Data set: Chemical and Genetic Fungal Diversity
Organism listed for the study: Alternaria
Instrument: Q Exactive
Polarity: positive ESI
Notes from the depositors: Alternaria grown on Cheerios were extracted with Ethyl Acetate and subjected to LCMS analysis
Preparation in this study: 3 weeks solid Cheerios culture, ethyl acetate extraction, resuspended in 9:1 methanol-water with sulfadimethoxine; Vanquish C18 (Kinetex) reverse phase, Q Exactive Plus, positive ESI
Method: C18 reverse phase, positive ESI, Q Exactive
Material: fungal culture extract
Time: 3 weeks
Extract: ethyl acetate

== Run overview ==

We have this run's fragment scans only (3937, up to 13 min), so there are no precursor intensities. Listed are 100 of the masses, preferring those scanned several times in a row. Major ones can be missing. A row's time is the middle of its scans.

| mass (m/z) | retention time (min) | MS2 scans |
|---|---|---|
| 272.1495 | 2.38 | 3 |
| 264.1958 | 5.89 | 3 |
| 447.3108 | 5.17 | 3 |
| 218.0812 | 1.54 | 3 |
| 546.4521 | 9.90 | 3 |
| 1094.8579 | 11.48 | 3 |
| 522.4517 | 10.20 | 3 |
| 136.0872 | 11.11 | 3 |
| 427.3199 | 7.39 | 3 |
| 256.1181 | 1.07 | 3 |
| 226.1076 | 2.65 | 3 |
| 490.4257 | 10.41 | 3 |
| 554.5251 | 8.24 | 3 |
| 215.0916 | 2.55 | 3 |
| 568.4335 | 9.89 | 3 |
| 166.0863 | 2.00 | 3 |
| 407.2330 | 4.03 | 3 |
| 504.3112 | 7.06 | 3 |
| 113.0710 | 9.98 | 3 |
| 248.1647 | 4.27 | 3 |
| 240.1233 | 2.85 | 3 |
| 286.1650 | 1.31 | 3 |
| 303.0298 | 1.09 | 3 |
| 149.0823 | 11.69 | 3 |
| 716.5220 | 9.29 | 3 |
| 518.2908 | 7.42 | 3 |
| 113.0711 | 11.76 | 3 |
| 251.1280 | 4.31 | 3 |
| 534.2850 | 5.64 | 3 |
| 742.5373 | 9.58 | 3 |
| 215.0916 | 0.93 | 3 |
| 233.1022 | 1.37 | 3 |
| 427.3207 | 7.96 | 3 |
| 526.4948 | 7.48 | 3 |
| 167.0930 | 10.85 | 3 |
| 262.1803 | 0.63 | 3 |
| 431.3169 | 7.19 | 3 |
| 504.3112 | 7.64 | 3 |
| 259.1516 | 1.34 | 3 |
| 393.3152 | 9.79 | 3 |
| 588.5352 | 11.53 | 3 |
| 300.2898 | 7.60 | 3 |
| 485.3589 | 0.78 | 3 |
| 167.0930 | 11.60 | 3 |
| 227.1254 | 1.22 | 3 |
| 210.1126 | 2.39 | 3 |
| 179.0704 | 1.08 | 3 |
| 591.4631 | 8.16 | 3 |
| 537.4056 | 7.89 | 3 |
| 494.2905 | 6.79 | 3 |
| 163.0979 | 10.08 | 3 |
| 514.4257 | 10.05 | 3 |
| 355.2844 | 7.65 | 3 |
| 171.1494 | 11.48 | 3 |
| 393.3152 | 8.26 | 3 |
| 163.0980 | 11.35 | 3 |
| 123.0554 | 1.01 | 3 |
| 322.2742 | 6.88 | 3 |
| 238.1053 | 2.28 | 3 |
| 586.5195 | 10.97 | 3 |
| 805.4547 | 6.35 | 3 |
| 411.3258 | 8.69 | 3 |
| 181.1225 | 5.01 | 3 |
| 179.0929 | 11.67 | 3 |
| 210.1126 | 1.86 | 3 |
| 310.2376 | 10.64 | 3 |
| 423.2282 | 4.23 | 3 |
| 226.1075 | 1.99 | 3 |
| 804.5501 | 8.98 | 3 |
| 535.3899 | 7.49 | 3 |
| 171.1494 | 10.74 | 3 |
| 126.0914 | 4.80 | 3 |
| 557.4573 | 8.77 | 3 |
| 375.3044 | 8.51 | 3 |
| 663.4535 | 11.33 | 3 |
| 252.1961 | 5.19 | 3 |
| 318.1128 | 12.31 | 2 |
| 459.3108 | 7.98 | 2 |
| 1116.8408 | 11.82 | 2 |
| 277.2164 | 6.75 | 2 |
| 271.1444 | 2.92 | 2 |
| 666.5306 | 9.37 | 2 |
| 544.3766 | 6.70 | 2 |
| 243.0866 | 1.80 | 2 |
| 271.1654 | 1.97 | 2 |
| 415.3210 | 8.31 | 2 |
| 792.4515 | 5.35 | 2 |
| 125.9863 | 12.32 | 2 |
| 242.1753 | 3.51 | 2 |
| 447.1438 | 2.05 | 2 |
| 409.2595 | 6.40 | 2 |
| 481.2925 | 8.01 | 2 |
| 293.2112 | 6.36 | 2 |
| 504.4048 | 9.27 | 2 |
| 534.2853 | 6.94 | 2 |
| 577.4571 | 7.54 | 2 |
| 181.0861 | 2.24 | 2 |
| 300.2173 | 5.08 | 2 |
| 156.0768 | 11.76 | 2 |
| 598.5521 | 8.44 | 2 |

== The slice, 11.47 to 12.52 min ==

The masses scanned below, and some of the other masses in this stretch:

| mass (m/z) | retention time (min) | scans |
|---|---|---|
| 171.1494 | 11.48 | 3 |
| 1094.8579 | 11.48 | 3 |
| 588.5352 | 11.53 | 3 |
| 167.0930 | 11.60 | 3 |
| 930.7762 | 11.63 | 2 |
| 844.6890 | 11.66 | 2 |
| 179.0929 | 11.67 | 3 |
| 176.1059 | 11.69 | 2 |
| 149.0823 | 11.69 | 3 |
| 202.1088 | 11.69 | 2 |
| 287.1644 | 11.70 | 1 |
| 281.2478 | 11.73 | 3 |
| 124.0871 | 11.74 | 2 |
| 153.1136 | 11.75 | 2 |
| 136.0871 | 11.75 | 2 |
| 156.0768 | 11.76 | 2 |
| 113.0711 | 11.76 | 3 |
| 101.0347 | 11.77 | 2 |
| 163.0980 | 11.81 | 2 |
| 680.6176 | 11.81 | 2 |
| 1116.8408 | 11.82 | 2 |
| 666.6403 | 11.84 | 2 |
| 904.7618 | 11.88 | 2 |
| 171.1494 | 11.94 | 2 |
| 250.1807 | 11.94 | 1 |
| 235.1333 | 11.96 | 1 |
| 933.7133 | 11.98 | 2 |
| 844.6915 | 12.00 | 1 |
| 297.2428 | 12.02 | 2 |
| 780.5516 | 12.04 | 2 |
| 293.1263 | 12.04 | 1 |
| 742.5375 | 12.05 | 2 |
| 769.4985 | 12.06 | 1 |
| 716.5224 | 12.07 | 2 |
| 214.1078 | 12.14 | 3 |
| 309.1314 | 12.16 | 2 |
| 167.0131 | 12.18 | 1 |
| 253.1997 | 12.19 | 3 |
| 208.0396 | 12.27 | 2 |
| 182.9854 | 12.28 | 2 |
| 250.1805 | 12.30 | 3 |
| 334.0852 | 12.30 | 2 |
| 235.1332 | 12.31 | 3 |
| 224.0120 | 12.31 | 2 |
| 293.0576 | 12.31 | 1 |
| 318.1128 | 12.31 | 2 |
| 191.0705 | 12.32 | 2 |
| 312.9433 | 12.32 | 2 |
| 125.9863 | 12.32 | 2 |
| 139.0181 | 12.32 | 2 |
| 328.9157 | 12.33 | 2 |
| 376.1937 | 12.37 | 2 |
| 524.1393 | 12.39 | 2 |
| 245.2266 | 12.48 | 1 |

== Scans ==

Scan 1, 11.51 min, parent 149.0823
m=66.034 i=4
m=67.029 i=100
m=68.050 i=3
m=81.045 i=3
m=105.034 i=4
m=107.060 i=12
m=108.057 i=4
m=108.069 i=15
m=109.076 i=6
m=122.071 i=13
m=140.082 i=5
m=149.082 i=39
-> Ion formula C7H9N4+; adduct and structure open. Estimated probability 1.00.

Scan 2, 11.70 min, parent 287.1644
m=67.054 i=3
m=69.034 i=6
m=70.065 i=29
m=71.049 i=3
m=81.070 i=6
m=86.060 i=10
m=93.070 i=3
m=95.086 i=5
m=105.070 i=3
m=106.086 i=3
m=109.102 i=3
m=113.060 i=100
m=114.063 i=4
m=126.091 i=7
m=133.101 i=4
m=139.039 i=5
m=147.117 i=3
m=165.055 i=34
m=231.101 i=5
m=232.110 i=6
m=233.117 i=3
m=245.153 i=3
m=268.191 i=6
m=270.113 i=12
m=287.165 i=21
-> Low-mass fragments fit 126.091 C7H12NO+, 113.060 C6H9O2+, 86.060 C4H8NO+, 70.065 C4H8N+, 69.034 C4H5O+. Often a marker: 70.065 (proline immonium); isomers are possible. No confident formula. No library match.

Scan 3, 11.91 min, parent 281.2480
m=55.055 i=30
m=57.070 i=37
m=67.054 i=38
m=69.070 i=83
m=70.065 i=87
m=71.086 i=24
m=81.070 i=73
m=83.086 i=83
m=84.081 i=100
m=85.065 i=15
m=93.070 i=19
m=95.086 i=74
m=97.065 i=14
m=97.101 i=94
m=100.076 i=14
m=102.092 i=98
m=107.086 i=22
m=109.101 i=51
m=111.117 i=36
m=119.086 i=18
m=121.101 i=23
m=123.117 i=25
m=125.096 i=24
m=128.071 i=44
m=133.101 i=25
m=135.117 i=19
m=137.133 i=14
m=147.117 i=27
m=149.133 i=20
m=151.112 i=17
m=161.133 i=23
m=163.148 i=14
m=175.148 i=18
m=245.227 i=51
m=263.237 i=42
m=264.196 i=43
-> Losses from the precursor: H2O to 263.237, 2 H2O to 245.227. Low-mass fragments fit 97.101 C7H13+, 95.086 C7H11+, 83.086 C6H11+, 70.065 C4H8N+, 69.070 C5H9+. Often a marker: 70.065 (proline immonium); isomers are possible. No confident formula. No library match.

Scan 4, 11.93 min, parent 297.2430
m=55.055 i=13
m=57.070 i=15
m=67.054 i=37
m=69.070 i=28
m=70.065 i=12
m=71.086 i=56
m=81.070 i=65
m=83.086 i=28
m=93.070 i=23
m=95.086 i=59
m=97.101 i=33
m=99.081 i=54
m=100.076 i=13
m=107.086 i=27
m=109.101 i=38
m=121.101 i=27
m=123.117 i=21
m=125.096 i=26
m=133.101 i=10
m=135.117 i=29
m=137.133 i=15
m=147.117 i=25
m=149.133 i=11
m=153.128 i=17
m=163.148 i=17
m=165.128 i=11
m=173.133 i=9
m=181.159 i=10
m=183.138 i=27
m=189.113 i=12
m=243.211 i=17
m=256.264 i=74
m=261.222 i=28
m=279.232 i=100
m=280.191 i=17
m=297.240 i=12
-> Losses from the precursor: H2O to 279.232, 2 H2O to 261.222, 3 H2O to 243.211. Low-mass fragments fit 109.101 C8H13+, 99.081 C6H11O+, 95.086 C7H11+, 81.070 C6H9+, 71.086 C5H11+. No confident formula. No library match.

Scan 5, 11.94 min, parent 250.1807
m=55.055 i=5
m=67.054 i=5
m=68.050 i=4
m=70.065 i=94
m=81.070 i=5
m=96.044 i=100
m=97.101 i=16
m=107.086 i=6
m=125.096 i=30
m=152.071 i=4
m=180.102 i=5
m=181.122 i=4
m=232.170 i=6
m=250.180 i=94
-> [M+H]+ of C15H23NO2; best candidate, uncertain: 1-(2,3-dihydro-1H-pyrrol-1-yl)-2-methyldec-8-ene-1,3-dione, CC=CCCCCC(=O)C(C)C(=O)N1C=CCC1. Estimated probability 0.51. Class: Organooxygen compounds.
Ranked candidates for C15H23NO2 [M+H]+:
51% 1-(2,3-dihydro-1H-pyrrol-1-yl)-2-methyldec-8-ene-1,3-dione, CC=CCCCCC(=O)C(C)C(=O)N1C=CCC1
49% not listed

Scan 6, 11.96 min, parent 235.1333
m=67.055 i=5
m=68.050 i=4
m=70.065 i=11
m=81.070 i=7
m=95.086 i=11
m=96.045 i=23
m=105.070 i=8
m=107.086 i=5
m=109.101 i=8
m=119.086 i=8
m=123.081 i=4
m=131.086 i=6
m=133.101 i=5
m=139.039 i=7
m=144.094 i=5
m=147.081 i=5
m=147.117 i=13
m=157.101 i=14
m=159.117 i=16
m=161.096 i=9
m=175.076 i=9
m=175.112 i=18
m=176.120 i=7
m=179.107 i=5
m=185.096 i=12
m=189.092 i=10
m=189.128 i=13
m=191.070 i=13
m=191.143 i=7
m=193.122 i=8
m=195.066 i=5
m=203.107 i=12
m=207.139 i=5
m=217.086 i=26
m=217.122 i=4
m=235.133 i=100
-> Losses from the precursor: CH4O to 203.107, CH2O2 to 189.128, C2H6O to 189.092, C2H4O2 to 175.112. Low-mass fragments fit 159.117 C12H15+, 157.101 C12H13+, 147.117 C11H15+, 95.086 C7H11+, 70.065 C4H8N+. Often a marker: 70.065 (proline immonium); isomers are possible. No confident formula. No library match.

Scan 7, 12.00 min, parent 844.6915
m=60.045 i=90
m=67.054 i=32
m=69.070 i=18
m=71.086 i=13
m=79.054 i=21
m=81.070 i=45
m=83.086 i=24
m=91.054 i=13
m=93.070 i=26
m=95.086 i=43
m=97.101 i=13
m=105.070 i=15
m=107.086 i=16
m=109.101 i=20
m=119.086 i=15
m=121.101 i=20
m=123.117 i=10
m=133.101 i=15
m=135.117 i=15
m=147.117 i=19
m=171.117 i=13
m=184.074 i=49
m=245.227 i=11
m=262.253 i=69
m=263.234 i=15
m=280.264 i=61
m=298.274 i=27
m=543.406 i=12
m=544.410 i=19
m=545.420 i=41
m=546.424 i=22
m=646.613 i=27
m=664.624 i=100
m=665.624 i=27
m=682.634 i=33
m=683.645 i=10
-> Low-mass fragments fit 95.086 C7H11+, 93.070 C7H9+, 81.070 C6H9+, 67.054 C5H7+, 60.045 C2H6NO+. No confident formula. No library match.

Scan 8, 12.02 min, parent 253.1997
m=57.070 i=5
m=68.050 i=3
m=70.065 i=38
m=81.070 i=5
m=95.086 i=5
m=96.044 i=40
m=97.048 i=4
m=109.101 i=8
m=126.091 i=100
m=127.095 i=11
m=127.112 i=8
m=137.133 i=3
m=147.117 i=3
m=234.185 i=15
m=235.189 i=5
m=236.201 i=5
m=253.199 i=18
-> Ion formula C15H26NO2+; adduct and structure open. The selected precursor is its M+1 isotope peak. Estimated probability 0.95.

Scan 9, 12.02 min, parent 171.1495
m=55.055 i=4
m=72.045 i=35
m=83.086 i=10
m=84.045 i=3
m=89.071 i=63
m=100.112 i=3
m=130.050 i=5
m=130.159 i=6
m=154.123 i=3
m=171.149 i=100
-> Likely formula C9H18N2O ([M+H]+, ion C9H19N2O+). Estimated probability 0.87.
Ranked candidates for C9H18N2O [M+H]+:
24% 3-Cyclohexyl-1,1-dimethylurea, CN(C)C(=O)NC1CCCCC1
76% not listed

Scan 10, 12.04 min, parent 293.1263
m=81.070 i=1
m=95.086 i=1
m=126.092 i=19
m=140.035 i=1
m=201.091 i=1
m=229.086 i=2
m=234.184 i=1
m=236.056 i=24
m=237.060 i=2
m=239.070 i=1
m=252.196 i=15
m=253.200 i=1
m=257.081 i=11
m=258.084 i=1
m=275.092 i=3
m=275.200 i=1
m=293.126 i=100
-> Fragment formulas: 126.092 C7H12NO+, 95.086 C7H11+, 81.070 C6H9+. Ion formula probably C16H18N2NaO2+. Estimated probability 0.61.
Ranked candidates for C16H18N2O2 [M+Na]+:
43% Quinolactacin A, CCC(C)C1N=C(O)c2c1n(C)c1ccccc1c2=O
57% not listed

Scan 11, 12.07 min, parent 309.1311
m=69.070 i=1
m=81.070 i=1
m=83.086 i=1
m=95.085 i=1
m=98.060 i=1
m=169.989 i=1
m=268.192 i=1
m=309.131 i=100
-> Ion formula probably C14H22NaO6+. A better scan would help confirm this.

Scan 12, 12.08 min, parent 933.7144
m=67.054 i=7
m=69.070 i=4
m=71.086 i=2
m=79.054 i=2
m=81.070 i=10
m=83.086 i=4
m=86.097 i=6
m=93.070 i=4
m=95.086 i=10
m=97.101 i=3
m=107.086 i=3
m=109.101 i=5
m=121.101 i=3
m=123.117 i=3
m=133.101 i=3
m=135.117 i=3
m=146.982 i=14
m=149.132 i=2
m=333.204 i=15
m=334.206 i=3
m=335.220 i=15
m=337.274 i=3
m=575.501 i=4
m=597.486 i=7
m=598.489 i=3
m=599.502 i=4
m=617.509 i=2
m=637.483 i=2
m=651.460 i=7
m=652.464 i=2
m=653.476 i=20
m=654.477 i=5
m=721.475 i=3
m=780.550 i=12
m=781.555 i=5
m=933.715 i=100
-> Low-mass fragments fit 109.101 C8H13+, 95.086 C7H11+, 86.097 C5H12N+, 81.070 C6H9+, 67.054 C5H7+. No confident formula. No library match.

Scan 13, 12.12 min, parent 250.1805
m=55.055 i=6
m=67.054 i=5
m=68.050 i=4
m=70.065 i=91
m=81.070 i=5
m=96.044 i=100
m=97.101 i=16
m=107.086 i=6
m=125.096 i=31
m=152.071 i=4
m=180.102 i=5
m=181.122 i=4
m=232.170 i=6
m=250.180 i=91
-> [M+H]+ of C15H23NO2; best candidate, uncertain: 1-(2,3-dihydro-1H-pyrrol-1-yl)-2-methyldec-8-ene-1,3-dione, CC=CCCCCC(=O)C(C)C(=O)N1C=CCC1. Estimated probability 0.51.
Ranked candidates for C15H23NO2 [M+H]+:
51% 1-(2,3-dihydro-1H-pyrrol-1-yl)-2-methyldec-8-ene-1,3-dione, CC=CCCCCC(=O)C(C)C(=O)N1C=CCC1
49% not listed

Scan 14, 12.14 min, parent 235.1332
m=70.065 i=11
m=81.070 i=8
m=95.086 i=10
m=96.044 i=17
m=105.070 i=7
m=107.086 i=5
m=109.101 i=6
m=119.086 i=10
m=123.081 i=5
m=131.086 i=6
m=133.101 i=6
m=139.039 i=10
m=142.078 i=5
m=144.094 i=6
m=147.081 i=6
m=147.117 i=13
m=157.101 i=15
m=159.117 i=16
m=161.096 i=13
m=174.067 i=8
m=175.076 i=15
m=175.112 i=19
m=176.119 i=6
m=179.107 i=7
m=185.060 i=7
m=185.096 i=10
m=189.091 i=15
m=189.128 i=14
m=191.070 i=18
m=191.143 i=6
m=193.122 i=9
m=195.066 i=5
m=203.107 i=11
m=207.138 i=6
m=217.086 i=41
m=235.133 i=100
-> Losses from the precursor: CH4O to 203.107, CH2O2 to 189.128, C2H6O to 189.091, C2H4O2 to 175.112. Low-mass fragments fit 159.117 C12H15+, 157.101 C12H13+, 147.117 C11H15+, 95.086 C7H11+, 70.065 C4H8N+. Often a marker: 70.065 (proline immonium); isomers are possible. No confident formula. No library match.

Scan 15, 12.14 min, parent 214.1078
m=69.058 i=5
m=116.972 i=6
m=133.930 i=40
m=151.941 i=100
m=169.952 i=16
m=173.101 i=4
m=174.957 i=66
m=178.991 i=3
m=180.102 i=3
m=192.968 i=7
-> Ion formula C10H16NO4+; adduct and structure open. A better scan would help confirm this. Much of the strong signal is not assigned to this ion.

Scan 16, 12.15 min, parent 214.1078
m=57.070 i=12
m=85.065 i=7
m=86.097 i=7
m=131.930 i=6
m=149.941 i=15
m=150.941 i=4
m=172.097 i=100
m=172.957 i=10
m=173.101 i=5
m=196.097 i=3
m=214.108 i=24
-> Losses from the precursor: C2H2O to 172.097. Peaks explained: 172.097 C8H14NO3+, 86.097 C5H12N+, 85.065 C5H9O+, 57.070 C4H9+. Likely formula C10H15NO4 ([M+H]+, ion C10H16NO4+). Estimated probability 0.85.

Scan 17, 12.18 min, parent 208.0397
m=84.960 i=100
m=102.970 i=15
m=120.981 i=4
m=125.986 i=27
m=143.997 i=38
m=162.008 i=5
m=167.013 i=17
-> Reads as calcium adduct ion (CaC7H10N3O2+). Estimated probability 0.80.

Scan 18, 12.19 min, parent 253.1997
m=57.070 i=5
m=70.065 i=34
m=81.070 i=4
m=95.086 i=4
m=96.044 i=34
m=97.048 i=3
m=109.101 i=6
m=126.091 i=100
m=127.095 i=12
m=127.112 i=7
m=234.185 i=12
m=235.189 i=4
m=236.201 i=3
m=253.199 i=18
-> Ion formula C15H26NO2+; adduct and structure open. The selected precursor is its M+1 isotope peak. Estimated probability 0.97.

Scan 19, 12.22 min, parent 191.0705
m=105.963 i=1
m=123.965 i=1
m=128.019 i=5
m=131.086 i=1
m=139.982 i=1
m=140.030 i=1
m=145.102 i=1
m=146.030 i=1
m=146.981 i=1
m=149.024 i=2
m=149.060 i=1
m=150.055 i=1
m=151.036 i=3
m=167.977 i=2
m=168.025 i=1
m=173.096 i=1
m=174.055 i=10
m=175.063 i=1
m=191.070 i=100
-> Losses from the precursor: C3H6 to 149.024. Ion formula probably C11H11O3+. Another ion of the same compound would help confirm this.

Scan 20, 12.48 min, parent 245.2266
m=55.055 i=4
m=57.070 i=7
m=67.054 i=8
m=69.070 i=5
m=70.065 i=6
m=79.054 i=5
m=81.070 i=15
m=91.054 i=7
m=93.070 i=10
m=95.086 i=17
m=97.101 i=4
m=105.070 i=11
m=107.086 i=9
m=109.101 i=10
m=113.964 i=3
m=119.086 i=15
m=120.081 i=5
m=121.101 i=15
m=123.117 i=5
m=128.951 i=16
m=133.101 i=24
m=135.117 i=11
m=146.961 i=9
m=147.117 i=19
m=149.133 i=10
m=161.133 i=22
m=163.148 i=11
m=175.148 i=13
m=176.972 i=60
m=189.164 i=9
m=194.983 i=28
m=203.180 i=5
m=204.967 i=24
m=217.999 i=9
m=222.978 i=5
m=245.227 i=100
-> Losses from the precursor: C4H8 to 189.164. Fragment formulas: 161.133 C12H17+, 147.117 C11H15+, 133.101 C10H13+. Ion formula C18H29+; adduct and structure open. Estimated probability 1.00.
Ranked candidates for C18H30O [M+H-H2O]+:
9% octadeca-7,9,12,15-tetraen-6-ol, CCC=CCC=CCC=CC=CC(O)CCCCC
4% octadeca-4,6,9,12-tetraen-3-ol, CCCCCC=CCC=CCC=CC=CC(O)CC
87% not listed

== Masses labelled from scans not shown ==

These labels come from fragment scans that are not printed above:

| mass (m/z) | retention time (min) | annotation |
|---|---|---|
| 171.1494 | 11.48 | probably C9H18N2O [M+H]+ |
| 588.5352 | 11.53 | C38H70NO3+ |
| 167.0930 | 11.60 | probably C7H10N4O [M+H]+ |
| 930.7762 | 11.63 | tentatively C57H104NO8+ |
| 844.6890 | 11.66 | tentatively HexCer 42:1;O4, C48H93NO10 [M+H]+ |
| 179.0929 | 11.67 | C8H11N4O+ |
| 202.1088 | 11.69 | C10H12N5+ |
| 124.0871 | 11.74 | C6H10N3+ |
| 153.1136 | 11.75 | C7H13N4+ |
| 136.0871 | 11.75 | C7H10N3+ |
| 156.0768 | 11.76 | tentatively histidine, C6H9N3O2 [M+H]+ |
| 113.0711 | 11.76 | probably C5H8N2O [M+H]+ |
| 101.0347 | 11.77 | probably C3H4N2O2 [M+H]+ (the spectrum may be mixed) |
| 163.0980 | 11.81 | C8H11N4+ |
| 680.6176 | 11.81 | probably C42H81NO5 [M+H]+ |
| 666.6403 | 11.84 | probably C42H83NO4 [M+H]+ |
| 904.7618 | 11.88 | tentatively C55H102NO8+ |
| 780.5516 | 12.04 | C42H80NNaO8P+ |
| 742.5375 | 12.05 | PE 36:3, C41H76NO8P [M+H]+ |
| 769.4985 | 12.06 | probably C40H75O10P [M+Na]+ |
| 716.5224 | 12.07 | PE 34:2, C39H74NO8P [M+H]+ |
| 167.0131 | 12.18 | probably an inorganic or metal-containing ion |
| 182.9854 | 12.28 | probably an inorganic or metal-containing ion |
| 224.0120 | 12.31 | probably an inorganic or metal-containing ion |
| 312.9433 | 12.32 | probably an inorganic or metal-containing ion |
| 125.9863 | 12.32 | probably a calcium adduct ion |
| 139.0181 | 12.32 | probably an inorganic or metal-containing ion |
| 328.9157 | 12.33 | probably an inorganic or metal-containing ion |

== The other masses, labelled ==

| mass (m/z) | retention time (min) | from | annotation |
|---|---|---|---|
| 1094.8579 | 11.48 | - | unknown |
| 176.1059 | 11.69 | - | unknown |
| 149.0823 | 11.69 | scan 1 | C7H9N4+ |
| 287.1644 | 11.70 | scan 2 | unknown |
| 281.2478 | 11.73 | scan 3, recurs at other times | unknown (perhaps background, or a peak's tail) |
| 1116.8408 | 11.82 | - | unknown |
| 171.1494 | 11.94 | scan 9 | probably C9H18N2O [M+H]+ |
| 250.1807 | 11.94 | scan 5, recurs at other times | tentatively 1-(2,3-dihydro-1H-pyrrol-1-yl)-2-methyldec-8-ene-1,3-dione, C15H23NO2 [M+H]+ (perhaps background, or a peak's tail) |
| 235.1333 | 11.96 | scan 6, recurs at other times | unknown (perhaps background, or a peak's tail) |
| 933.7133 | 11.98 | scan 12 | unknown |
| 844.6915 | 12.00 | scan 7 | unknown |
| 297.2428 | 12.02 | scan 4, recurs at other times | unknown (perhaps background, or a peak's tail) |
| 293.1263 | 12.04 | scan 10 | tentatively C16H18N2NaO2+ |
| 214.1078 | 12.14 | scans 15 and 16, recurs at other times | probably C10H15NO4 [M+H]+ (perhaps background, or a peak's tail) |
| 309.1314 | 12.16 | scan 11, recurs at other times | tentatively C14H22NaO6+ (perhaps background, or a peak's tail) |
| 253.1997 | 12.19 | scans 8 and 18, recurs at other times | perhaps an isotope peak of C15H26NO2+ (perhaps background, or a peak's tail) |
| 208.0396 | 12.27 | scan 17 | probably a calcium adduct ion |
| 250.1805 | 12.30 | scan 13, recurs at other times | tentatively 1-(2,3-dihydro-1H-pyrrol-1-yl)-2-methyldec-8-ene-1,3-dione, C15H23NO2 [M+H]+ (perhaps background, or a peak's tail) |
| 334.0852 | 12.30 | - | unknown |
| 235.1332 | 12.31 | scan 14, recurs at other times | unknown (perhaps background, or a peak's tail) |
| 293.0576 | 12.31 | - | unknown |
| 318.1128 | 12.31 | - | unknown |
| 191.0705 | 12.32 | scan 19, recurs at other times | tentatively C11H11O3+ (perhaps background, or a peak's tail) |
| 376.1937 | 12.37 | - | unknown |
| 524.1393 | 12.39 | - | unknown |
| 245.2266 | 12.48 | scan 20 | C18H29+ |